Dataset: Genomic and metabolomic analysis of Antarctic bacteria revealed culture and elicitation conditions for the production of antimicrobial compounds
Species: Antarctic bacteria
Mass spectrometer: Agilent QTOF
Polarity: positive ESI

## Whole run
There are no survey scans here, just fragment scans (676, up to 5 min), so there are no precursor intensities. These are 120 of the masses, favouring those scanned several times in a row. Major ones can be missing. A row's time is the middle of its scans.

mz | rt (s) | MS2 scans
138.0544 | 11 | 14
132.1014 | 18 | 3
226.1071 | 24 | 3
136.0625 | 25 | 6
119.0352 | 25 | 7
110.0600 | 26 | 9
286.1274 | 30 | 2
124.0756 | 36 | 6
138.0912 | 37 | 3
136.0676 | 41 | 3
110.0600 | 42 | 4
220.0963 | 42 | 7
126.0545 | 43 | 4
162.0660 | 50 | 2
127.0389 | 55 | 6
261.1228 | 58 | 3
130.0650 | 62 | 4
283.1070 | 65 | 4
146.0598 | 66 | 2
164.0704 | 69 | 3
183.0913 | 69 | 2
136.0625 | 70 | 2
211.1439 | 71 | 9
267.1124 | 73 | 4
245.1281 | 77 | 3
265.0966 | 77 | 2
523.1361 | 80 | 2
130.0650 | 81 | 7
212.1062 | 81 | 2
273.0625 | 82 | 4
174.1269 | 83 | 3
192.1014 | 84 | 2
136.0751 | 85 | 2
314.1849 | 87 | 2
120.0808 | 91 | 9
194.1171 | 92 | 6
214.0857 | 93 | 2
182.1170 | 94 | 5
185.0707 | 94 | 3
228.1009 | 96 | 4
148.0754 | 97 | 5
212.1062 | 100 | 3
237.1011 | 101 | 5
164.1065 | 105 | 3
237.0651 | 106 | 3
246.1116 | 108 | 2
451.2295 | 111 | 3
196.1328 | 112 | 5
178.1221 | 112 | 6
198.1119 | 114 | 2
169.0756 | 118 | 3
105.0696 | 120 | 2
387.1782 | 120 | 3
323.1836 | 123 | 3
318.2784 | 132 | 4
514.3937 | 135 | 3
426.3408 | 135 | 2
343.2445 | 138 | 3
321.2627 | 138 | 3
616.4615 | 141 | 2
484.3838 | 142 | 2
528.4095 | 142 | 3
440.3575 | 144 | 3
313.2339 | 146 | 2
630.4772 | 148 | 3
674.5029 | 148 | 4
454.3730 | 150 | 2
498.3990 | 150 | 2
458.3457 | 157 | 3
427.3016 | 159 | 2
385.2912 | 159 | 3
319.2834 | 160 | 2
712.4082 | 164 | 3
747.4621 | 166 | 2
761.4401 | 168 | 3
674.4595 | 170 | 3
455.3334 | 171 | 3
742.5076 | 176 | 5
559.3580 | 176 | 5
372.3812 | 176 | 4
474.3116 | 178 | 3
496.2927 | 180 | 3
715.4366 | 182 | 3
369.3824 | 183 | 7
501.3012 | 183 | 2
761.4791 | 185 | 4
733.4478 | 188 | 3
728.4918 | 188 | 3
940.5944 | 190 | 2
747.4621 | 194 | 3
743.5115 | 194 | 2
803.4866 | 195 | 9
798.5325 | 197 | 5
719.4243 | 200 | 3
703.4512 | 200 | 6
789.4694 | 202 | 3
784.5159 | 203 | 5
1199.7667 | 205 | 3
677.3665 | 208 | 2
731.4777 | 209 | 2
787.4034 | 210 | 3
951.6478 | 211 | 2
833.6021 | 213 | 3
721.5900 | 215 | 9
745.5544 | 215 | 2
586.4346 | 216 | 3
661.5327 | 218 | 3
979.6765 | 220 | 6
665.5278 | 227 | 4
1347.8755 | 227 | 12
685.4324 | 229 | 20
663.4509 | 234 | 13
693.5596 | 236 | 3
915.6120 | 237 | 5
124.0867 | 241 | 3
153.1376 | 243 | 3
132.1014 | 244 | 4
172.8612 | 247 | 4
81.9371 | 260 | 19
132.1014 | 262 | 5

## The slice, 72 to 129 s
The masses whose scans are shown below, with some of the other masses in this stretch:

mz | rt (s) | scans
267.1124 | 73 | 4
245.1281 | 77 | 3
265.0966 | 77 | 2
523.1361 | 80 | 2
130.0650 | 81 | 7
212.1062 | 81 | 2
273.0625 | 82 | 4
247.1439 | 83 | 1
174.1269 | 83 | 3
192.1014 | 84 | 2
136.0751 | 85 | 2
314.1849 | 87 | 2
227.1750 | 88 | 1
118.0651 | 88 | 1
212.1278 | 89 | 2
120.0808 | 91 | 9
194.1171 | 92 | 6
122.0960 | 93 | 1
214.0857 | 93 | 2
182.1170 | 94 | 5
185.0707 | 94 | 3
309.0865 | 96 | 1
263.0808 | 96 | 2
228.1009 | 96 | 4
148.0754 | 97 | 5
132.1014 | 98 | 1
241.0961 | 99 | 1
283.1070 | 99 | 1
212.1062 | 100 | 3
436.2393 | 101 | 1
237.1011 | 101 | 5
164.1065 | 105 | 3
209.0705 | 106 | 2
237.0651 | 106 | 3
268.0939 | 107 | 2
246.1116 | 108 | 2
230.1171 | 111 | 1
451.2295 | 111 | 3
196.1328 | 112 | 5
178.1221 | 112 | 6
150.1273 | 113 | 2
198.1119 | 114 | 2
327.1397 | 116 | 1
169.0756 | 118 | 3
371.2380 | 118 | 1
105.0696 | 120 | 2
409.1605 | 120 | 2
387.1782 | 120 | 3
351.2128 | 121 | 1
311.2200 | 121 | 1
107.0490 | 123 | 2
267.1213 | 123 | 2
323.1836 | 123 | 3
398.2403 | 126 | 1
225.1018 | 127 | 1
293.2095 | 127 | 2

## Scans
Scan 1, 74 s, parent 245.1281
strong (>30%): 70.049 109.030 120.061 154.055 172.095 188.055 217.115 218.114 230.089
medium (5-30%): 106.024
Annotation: The ion is C14H17N2O2+. A better scan would help confirm this. Some main peaks are unassigned, so the spectrum may be mixed.

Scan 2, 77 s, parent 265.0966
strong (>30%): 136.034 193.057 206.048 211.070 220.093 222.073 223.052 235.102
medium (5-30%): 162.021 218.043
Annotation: The ion is C16H13N2O2+. A better scan would help confirm this.

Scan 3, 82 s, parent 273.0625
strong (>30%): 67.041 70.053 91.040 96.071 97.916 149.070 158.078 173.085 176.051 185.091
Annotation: No formula scored well. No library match.

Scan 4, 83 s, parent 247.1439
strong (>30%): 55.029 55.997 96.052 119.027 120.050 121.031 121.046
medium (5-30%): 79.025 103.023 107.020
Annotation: Tentative composition C14H19N2O2+. A better scan would help confirm this. Some main peaks are unassigned, so the spectrum may be mixed.

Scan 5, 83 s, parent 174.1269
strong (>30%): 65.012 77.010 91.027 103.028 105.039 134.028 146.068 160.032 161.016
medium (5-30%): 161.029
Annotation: Tentative composition C12H16N+. A better scan would help confirm this. Some main peaks are unassigned, so the spectrum may be mixed.

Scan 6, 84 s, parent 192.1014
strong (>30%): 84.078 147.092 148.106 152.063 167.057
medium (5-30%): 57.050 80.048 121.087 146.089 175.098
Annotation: Tentative composition C11H14NO2+. A better scan would help confirm this. Some main peaks are unassigned, so the spectrum may be mixed.

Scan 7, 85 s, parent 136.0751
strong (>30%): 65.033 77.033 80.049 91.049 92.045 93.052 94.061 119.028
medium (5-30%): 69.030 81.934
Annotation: No formula scored well. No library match.

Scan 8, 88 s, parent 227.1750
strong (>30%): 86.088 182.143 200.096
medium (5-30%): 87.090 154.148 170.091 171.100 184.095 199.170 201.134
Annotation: No formula scored well. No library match.

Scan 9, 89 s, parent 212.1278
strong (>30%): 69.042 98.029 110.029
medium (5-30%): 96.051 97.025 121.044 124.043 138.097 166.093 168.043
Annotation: Tentative composition C11H18NO3+. A better scan would help confirm this. Some main peaks are unassigned, so the spectrum may be mixed.

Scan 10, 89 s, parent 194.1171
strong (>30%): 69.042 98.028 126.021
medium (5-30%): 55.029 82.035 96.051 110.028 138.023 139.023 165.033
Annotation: Tentative composition C11H16NO2+. A better scan would help confirm this. Some main peaks are unassigned, so the spectrum may be mixed.

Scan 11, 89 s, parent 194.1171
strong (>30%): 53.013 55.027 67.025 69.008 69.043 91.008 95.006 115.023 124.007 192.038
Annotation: Tentative composition C11H16NO2+. Some main peaks are unassigned, so the spectrum may be mixed.

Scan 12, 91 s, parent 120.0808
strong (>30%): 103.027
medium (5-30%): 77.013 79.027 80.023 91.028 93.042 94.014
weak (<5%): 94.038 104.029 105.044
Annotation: Tentative composition C8H10N+. A better scan would help confirm this.

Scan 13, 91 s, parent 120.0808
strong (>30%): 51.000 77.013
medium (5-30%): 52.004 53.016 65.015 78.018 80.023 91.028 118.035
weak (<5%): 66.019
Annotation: Tentative composition C8H10N+. A better scan would help confirm this. Some main peaks are unassigned, so the spectrum may be mixed.

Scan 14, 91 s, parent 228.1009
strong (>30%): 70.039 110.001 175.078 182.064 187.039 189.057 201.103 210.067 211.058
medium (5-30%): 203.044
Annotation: Tentative composition C14H14NO2+. A better scan would help confirm this.

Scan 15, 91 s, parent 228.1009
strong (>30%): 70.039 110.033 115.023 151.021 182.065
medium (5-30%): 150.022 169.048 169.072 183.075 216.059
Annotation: Tentative composition C14H14NO2+. A better scan would help confirm this. Some main peaks are unassigned, so the spectrum may be mixed.

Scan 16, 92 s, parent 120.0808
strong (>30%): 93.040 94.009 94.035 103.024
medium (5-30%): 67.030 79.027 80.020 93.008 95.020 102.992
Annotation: Tentative composition C8H10N+. A better scan would help confirm this.

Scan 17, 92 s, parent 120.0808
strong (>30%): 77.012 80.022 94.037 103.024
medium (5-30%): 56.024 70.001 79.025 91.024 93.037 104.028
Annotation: Tentative composition C8H10N+. A better scan would help confirm this. Some main peaks are unassigned, so the spectrum may be mixed.

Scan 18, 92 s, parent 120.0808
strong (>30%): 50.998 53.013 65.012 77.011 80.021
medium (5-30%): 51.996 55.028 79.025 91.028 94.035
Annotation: Tentative composition C8H10N+. A better scan would help confirm this. Some main peaks are unassigned, so the spectrum may be mixed.

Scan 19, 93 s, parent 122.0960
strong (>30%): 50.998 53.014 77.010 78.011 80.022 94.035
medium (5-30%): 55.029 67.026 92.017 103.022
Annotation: Tentative composition C8H12N+. A better scan would help confirm this. Some main peaks are unassigned, so the spectrum may be mixed.

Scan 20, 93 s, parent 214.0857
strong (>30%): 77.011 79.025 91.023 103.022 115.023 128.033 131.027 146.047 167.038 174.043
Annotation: No formula scored well. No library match.

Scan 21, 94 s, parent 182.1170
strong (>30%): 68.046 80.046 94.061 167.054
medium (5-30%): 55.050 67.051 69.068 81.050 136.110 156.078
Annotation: Tentative composition C10H16NO2+. Some main peaks are unassigned, so the spectrum may be mixed.

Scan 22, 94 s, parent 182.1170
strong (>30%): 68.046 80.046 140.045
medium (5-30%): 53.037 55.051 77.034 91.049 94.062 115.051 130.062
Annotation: Tentative composition C10H16NO2+. Some main peaks are unassigned, so the spectrum may be mixed.

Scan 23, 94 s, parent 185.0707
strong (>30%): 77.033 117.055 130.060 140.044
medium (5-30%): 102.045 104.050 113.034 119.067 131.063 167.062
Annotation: Ion C11H9N2O+, likely [M+H]+ of C11H8N2O; structure open. Some main peaks are unassigned, so the spectrum may be mixed.

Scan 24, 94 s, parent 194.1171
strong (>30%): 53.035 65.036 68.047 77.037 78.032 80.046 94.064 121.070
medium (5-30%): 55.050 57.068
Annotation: Ion C11H16NO2+, likely [M+H]+ of C11H15NO2; structure open. Some main peaks are unassigned, so the spectrum may be mixed.

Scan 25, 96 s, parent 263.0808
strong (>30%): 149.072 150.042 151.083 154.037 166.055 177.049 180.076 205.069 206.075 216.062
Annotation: Tentative composition C14H12N2NaO2+. This ion alone may not settle the call. Some main peaks are unassigned, so the spectrum may be mixed.

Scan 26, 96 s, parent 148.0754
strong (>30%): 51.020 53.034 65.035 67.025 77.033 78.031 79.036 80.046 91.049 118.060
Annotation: Tentative composition C9H10NO+. Some main peaks are unassigned, so the spectrum may be mixed.

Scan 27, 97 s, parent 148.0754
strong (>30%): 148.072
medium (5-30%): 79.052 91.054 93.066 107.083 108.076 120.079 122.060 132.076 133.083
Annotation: No formula scored well. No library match.

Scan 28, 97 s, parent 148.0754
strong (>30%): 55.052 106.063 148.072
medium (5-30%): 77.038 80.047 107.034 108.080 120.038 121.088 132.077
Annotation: No formula scored well. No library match.

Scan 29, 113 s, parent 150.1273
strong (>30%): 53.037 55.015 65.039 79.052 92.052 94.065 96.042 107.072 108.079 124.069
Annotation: The ion is C10H16N+. Some main peaks are unassigned, so the spectrum may be mixed.

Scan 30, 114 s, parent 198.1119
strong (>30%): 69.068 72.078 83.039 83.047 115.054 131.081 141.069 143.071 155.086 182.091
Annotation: Tentative composition C10H16NO3+. Some main peaks are unassigned, so the spectrum may be mixed.

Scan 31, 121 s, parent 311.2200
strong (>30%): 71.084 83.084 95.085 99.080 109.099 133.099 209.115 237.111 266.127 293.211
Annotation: The ion is C18H31O4+. (p = 0.95).
Fragment ions:
- 293.211 C18H29O3+ (H2O lost)
- 209.115 C12H17O3+ (C6H14O lost)
- 133.099 C10H13+ (C8H18O4 lost)
- 109.099 C8H13+
- 99.080 C6H11O+
- 95.085 C7H11+
- 83.084 C6H11+
- 71.084 C5H11+

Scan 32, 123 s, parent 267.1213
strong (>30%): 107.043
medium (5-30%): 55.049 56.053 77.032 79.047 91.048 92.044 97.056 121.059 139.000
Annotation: No formula scored well. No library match.

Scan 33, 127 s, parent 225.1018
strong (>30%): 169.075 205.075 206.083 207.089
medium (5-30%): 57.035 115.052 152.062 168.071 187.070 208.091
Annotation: The ion is C14H13N2O+. (p = 1.00).
Fragment ions:
- 169.075 C11H9N2+ (C3H4O lost)
- 115.052 C9H7+ (C5H6N2O lost)

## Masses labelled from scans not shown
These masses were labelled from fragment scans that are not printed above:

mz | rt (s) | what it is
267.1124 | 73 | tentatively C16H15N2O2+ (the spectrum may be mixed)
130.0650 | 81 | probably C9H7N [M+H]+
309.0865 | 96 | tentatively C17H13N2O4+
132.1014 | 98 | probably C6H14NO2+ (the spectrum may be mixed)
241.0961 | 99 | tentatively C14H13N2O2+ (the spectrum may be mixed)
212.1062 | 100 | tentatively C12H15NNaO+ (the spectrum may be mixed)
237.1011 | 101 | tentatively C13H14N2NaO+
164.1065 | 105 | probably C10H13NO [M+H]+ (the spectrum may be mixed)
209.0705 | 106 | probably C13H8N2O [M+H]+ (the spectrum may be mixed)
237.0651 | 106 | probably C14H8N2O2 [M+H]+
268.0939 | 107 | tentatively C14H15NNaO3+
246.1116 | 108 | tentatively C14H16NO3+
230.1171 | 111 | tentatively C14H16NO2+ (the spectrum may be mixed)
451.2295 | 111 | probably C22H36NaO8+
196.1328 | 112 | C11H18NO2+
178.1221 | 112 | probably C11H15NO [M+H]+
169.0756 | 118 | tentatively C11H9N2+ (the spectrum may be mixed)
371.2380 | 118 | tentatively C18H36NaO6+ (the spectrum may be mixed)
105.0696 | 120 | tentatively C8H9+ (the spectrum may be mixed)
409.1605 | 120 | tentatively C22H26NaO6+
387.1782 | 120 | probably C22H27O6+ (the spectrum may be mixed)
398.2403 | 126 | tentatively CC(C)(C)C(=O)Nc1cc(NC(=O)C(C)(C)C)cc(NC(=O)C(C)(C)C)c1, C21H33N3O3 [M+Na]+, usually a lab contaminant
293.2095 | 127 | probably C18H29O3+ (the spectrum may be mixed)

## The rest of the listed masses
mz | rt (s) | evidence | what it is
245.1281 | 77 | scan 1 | probably C14H17N2O2+ (the spectrum may be mixed)
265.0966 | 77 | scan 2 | probably C16H13N2O2+
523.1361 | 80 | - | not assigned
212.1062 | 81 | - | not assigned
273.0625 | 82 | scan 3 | not assigned
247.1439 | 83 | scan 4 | tentatively C14H19N2O2+ (the spectrum may be mixed)
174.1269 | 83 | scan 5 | tentatively C12H16N+ (the spectrum may be mixed)
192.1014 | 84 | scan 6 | tentatively C11H14NO2+ (the spectrum may be mixed)
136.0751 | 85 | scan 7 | not assigned
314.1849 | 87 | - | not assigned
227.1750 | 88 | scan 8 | not assigned
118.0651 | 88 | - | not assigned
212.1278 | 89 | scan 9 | tentatively C11H18NO3+ (the spectrum may be mixed)
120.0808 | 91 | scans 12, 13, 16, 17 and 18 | tentatively C8H10N+
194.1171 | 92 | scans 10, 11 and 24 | probably C11H15NO2 [M+H]+ (the spectrum may be mixed)
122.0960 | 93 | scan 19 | tentatively C8H12N+ (the spectrum may be mixed)
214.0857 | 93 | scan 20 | not assigned
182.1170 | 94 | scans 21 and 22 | tentatively C10H16NO2+ (the spectrum may be mixed)
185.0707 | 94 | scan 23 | probably C11H8N2O [M+H]+ (the spectrum may be mixed)
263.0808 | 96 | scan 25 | tentatively C14H12N2NaO2+ (the spectrum may be mixed)
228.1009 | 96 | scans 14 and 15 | tentatively C14H14NO2+
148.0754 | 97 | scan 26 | tentatively C9H10NO+ (the spectrum may be mixed)
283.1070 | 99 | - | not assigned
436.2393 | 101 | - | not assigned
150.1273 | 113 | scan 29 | probably C10H16N+ (the spectrum may be mixed)
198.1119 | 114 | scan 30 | tentatively C10H16NO3+ (the spectrum may be mixed)
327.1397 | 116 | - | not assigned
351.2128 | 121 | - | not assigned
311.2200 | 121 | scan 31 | C18H31O4+
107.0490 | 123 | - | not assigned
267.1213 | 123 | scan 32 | not assigned
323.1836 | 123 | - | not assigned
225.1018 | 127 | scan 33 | C14H13N2O+